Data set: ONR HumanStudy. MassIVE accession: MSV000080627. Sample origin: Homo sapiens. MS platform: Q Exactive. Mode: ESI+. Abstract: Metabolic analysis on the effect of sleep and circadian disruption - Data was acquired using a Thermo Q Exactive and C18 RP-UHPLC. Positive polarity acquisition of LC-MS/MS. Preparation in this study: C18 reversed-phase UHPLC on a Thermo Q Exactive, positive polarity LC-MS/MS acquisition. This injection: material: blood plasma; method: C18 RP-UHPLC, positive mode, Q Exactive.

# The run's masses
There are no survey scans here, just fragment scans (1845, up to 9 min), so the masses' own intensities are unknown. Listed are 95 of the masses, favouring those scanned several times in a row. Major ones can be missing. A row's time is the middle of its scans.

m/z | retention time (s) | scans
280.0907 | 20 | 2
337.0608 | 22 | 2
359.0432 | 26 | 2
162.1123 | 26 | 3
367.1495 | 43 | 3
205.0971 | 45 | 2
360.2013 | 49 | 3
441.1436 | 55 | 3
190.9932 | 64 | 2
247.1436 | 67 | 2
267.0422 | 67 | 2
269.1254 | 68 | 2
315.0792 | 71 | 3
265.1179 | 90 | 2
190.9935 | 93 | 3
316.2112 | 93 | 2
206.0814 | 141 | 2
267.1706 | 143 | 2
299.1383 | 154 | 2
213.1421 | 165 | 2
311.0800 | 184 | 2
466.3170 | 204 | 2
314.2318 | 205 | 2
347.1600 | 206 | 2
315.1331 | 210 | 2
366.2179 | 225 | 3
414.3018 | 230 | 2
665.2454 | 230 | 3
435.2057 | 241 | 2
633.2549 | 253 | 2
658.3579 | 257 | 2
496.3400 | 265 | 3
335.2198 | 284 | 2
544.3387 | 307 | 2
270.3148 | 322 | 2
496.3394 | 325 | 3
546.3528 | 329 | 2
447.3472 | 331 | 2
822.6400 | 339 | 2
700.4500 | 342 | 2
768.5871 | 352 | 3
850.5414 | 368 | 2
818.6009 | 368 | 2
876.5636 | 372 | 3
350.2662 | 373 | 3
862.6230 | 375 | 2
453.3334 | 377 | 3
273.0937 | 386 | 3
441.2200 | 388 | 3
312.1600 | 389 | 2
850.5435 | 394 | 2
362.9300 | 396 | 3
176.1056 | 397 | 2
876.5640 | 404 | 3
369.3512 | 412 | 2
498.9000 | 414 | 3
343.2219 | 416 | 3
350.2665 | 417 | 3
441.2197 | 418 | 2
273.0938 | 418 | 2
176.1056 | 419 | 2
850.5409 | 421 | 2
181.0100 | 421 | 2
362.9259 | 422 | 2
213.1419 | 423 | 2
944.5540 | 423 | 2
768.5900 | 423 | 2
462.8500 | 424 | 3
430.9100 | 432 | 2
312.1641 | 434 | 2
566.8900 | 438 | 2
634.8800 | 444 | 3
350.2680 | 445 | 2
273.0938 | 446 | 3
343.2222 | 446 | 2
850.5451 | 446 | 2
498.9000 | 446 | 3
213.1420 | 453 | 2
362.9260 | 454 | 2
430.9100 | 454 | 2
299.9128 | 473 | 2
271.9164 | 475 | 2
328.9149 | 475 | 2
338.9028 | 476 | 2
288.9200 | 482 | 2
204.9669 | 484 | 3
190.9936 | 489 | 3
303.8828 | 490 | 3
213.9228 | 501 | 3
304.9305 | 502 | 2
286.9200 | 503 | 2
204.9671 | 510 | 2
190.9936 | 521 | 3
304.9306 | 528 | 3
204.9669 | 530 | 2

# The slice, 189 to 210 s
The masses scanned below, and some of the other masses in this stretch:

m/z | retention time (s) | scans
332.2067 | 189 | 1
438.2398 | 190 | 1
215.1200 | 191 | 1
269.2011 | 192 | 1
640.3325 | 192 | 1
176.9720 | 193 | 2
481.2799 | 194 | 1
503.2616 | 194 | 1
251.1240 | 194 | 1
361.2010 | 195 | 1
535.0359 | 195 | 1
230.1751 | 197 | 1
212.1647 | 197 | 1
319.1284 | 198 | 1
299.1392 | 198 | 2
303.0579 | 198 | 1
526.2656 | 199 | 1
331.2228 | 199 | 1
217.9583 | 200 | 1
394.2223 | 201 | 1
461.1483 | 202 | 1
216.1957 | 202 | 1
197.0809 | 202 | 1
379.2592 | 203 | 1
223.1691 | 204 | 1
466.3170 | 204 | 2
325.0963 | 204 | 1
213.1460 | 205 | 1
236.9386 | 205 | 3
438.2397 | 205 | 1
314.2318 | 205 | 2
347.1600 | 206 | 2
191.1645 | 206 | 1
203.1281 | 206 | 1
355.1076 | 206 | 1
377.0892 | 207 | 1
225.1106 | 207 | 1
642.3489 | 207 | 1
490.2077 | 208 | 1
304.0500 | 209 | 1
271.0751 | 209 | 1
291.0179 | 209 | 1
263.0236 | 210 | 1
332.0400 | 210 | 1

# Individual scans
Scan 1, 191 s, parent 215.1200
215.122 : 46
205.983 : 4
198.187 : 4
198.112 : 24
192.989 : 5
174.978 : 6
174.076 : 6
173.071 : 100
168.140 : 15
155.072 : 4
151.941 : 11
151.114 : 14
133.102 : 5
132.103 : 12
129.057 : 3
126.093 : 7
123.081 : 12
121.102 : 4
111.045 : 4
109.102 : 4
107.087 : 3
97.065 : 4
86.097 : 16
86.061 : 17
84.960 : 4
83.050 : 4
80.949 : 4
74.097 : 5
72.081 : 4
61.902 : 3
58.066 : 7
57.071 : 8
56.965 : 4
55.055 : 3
Small ions: 133.102 C10H13+, 123.081 C8H11O+, 86.097 C5H12N+, 57.071 C4H9+. Possible markers: 86.097 (leucine or isoleucine immonium). No confident formula. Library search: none.

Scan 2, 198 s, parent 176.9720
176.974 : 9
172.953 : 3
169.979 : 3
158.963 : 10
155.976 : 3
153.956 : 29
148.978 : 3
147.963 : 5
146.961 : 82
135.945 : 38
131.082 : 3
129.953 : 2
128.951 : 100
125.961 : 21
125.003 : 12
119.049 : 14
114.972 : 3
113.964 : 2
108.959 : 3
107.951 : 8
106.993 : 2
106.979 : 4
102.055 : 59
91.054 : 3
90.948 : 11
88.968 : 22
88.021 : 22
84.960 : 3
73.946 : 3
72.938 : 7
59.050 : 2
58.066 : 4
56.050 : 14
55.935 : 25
Likely inorganic or metal-containing ion.

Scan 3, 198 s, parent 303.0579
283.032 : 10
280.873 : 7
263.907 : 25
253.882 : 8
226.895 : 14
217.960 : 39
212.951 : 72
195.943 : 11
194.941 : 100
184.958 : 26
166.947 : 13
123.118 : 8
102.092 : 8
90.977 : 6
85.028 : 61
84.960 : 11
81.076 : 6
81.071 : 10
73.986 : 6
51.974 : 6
Likely inorganic or metal-containing ion.

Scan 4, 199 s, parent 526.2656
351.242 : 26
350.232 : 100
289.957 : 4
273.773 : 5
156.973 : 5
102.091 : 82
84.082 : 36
Mass differences fit C6H8O6 to 350.232. Small ions: 84.082 C5H10N+. Possible markers: 84.082 (lysine or pipecolate immonium). Candidate ion formulas, none certain: C26H40NO10+ 0.16. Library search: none.

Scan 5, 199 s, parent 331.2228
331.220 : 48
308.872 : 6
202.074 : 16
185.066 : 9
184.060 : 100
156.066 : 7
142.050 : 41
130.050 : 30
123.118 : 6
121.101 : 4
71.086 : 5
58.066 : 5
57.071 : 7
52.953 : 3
Small ions: 142.050 C6H8NO3+, 130.050 C5H8NO3+, 71.086 C5H11+, 57.071 C4H9+. No confident formula. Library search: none.

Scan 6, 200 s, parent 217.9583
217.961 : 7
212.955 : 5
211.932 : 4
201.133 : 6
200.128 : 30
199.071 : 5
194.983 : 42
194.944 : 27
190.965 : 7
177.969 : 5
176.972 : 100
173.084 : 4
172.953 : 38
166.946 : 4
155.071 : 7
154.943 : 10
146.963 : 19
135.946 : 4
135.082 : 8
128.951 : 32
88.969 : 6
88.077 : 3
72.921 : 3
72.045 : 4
Likely inorganic or metal-containing ion.

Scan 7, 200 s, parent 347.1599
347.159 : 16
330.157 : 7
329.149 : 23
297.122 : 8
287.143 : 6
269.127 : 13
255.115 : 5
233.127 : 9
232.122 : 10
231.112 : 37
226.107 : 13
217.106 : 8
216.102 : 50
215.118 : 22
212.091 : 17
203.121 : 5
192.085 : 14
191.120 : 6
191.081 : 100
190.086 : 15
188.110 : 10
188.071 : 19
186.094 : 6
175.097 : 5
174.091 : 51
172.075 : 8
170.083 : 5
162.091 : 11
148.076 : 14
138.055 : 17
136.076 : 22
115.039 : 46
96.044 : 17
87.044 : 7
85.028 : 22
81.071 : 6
Best ion formula, uncertain: C18H23N2O5+.
Peak formulas, by exact mass: m/z 347.159 C18H23N2O5+ (precursor); m/z 329.149 C18H21N2O4+; m/z 297.122 C17H17N2O3+; m/z 269.127 C16H17N2O2+; m/z 233.127 C13H17N2O2+; m/z 231.112 C13H15N2O2+; m/z 226.107 C11H16NO4+; m/z 216.102 C13H14NO2+; m/z 215.118 C13H15N2O+; m/z 212.091 C10H14NO4+; m/z 191.081 C10H11N2O2+; m/z 190.086 C11H12NO2+; m/z 188.071 C11H10NO2+; m/z 174.091 C11H12NO+; m/z 172.075 C11H10NO+; m/z 162.091 C10H12NO+; m/z 148.076 C9H10NO+; m/z 138.055 C7H8NO2+; m/z 136.076 C8H10NO+; m/z 115.039 C5H7O3+; m/z 96.044 C5H6NO+; m/z 87.044 C4H7O2+; m/z 85.028 C4H5O2+; m/z 81.071 C6H9+

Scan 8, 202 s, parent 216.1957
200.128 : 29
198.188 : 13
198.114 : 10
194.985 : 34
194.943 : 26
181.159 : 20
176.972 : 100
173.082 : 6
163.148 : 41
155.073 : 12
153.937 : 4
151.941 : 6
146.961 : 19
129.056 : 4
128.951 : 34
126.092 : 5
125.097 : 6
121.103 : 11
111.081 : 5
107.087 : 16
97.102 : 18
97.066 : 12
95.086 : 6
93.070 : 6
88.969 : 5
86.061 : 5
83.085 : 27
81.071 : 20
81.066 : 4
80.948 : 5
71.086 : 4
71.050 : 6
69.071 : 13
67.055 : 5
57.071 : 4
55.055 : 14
Ion formula C12H26NO2+; adduct and structure open. Much of the strong signal is not assigned to this ion.

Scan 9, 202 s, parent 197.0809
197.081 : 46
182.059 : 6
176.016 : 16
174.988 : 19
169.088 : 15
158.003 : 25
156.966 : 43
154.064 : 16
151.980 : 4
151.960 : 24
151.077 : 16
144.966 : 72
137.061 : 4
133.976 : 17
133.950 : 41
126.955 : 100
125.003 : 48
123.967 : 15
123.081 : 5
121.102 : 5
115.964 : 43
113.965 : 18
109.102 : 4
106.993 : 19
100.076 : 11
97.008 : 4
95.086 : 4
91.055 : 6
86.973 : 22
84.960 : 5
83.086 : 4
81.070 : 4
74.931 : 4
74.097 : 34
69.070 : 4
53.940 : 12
Likely calcium adduct ion: CaC5H16N3ONa+.

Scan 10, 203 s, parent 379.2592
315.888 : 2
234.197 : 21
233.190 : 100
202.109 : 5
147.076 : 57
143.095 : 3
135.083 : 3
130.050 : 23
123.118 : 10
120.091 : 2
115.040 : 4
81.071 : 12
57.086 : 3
Candidate ion formulas, none certain: C21H35N2O4+ 0.72. If right, neutral C21H34N2O4, [M+H]+. If C21H35N2O4+: peaks explained: 233.190 C16H25O+, 147.076 C5H11N2O3+, 130.050 C5H8NO3+, 81.071 C6H9+. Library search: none.

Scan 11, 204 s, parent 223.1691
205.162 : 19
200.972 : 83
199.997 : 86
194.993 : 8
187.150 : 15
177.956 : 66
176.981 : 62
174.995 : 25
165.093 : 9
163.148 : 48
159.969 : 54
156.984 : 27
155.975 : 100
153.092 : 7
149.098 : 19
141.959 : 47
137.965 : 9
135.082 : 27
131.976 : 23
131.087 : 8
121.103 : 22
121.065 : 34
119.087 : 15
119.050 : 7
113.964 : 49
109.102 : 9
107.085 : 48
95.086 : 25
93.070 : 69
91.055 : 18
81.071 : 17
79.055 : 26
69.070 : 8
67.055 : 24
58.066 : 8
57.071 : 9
Ion formula C14H23O2+; adduct and structure open. Much of the strong signal is not assigned to this ion.

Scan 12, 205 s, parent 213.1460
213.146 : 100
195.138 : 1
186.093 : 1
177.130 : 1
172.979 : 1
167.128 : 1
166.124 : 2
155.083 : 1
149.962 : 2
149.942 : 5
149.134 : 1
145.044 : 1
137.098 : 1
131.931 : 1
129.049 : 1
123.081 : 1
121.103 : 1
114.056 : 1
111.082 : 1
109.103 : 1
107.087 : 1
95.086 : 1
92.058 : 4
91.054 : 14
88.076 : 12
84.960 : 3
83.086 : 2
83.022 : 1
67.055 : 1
Ion formula C10H22NaO3+; adduct and structure open. Another ion of the same compound would help confirm this.

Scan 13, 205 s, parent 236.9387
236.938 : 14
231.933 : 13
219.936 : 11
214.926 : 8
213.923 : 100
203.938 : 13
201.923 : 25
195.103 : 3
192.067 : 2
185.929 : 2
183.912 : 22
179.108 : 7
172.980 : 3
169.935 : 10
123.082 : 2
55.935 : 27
Likely inorganic or metal-containing ion.

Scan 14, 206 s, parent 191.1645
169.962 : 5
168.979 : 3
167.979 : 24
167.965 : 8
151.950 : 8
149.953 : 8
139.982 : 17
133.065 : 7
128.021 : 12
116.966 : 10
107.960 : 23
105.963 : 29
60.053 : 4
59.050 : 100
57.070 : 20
Best ion formula, uncertain: C10H23O3+. Likely class: Organooxygen compounds.
Peak formulas, by exact mass: m/z 59.050 C3H7O+; m/z 57.070 C4H9+
Chance of each structure for C10H22O3 [M+H]+: 1-(1-butoxypropan-2-yloxy)propan-2-ol, CCCCOCC(C)OCC(C)O: 21%; something else: 79%

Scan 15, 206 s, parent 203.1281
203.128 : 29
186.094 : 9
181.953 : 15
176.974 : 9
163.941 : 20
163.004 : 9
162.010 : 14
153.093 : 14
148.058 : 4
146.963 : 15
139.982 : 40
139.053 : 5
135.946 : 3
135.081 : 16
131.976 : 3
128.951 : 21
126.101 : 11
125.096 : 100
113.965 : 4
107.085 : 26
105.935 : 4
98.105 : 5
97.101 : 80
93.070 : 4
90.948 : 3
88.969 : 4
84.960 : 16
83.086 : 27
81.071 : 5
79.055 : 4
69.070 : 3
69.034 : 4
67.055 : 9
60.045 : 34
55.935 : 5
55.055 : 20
Tentatively Sebacic acid, O=C(O)CCCCCCCCC(=O)O or a related isomer (C10H18O4, [M+H]+).
Peak formulas, by exact mass: m/z 203.128 C10H19O4+ (precursor); m/z 135.081 C9H11O+; m/z 125.096 C8H13O+; m/z 107.085 C8H11+; m/z 97.101 C7H13+; m/z 93.070 C7H9+; m/z 83.086 C6H11+; m/z 81.071 C6H9+; m/z 67.055 C5H7+; m/z 55.055 C4H7+

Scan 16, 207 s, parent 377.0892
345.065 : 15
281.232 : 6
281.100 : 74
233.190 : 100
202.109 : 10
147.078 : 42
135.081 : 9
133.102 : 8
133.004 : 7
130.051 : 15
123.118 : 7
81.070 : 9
Ion C14H18N4NaO5S+, likely [M+Na]+ of C14H18N4O5S; structure open. Another ion of the same compound would help confirm this.
Peak formulas, by exact mass: m/z 281.100 C13H14N4NaO2+; m/z 202.109 C12H14N2O+•; m/z 147.078 C8H12NaO+; m/z 135.081 C9H11O+; m/z 133.102 C10H13+; m/z 130.051 C5H8NO3+; m/z 81.070 C6H9+

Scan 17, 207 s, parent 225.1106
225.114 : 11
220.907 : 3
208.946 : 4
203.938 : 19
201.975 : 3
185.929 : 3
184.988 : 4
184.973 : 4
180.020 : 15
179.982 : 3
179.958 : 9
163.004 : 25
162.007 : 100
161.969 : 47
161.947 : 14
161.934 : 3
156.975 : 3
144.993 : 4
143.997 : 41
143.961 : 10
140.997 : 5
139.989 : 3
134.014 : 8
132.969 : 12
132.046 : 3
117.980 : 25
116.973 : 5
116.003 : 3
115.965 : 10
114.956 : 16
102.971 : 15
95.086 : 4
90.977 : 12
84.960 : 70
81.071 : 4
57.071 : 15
Comes out with scan 15, and together they fit one molecule, C10H18O4, as [M+H]+ there and [M+Na]+ here. The ion is then C10H18NaO4+.

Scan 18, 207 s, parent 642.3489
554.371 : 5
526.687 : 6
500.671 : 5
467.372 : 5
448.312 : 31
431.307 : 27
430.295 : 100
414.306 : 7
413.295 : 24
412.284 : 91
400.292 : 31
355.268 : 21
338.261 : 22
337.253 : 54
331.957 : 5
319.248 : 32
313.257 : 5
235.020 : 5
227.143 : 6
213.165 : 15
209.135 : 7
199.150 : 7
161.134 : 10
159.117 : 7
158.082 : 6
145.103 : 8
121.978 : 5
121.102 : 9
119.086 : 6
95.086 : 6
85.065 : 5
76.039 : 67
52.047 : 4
Tentatively CC(CCC(=O)NCC(=O)O)C1CCC2C3C(O)CC4CC(OC5OC(C(=O)O)C(O)C(O)C5O)CCC4(C)C3CC(O)C12C or a related isomer (C32H51NO12, [M+H]+). Likely class: Steroids and steroid derivatives.
Peak formulas, by exact mass: m/z 554.371 C30H52NO8+; m/z 430.295 C26H40NO4+; m/z 412.284 C26H38NO3+; m/z 338.261 C24H34O+•; m/z 337.253 C24H33O+; m/z 319.248 C17H35O5+; m/z 227.143 C16H19O+; m/z 213.165 C16H21+; m/z 159.117 C12H15+; m/z 119.086 C9H11+; m/z 95.086 C7H11+; m/z 85.065 C5H9O+; m/z 76.039 C2H6NO2+

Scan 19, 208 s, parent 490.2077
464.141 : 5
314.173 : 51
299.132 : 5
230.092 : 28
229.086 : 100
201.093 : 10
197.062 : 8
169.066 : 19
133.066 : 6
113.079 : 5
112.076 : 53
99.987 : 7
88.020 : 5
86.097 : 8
Ion C25H32NO9+, likely [M+H]+ of C25H31NO9; structure open. Likely class: Organooxygen compounds.
Peak formulas, by exact mass: m/z 314.173 C16H26O6+•; m/z 299.132 C11H23O9+; m/z 229.086 C14H13O3+; m/z 112.076 C6H10NO+; m/z 86.097 C5H12N+
Chance of each structure for C25H31NO9 [M+H]+: COc1cc(C=CC=CC=CC(=O)N2CCCCC2)ccc1OC1OC(C(=O)O)C(O)C(O)C1O (in silico): 15%; something else: 85%

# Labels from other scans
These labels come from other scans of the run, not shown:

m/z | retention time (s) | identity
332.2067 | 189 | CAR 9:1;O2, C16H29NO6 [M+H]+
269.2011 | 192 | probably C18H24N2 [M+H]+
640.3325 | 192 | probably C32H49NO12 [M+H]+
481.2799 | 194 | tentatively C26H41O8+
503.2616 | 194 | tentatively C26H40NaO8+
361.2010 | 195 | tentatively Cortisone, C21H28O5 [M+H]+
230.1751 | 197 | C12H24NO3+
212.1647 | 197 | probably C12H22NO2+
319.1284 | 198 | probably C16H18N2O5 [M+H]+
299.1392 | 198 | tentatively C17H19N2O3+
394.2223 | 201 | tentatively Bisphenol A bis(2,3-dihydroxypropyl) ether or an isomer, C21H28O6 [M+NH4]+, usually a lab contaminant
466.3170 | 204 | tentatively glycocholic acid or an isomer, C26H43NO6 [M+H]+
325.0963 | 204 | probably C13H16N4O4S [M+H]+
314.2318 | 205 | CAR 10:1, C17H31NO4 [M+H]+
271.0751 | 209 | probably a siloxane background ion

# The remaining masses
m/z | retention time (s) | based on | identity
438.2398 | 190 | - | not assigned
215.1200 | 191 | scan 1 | not assigned
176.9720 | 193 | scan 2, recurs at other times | probably an inorganic or metal-containing ion (perhaps background, or a peak's tail)
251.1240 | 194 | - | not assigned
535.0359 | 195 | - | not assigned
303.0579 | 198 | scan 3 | probably an inorganic or metal-containing ion
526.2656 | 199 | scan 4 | not assigned
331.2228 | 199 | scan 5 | not assigned
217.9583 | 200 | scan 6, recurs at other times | probably an inorganic or metal-containing ion (perhaps background, or a peak's tail)
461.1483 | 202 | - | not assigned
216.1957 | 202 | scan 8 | probably C12H26NO2+ (the spectrum may be mixed)
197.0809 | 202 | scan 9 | probably a calcium adduct ion
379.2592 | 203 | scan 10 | not assigned
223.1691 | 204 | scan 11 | probably C14H23O2+ (the spectrum may be mixed)
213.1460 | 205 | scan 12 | probably C10H22NaO3+
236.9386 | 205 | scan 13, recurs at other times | probably an inorganic or metal-containing ion (perhaps background, or a peak's tail)
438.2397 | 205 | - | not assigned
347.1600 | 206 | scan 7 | tentatively C18H23N2O5+
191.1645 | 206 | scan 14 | tentatively C10H23O3+
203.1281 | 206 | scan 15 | tentatively Sebacic acid or an isomer, C10H18O4 [M+H]+
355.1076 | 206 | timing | probably [M+H]+ of the molecule that gives 377.0892 (C14H18N4O5S)
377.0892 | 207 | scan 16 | probably C14H18N4O5S [M+Na]+
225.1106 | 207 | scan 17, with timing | probably [M+Na]+ of the molecule that gives 203.1281 (tentatively Sebacic acid or an isomer)
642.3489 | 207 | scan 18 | tentatively CC(CCC(=O)NCC(=O)O)C1CCC2C3C(O)CC4CC(OC5OC(C(=O)O)C(O)C(O)C5O)CCC4(C)C3CC(O)C12C or an isomer, C32H51NO12 [M+H]+
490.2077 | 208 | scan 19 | probably C25H31NO9 [M+H]+
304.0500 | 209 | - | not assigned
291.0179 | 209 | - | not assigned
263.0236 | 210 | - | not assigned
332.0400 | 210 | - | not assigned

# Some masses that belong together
- At 206 s, 2 masses probably come from one molecule, tentatively Sebacic acid or an isomer (C10H18O4): 203.1281 [M+H]+ and 225.1106 [M+Na]+.
- At 207 s, 2 masses probably come from one molecule, C14H18N4O5S: 377.0892 [M+Na]+ and 355.1076 [M+H]+.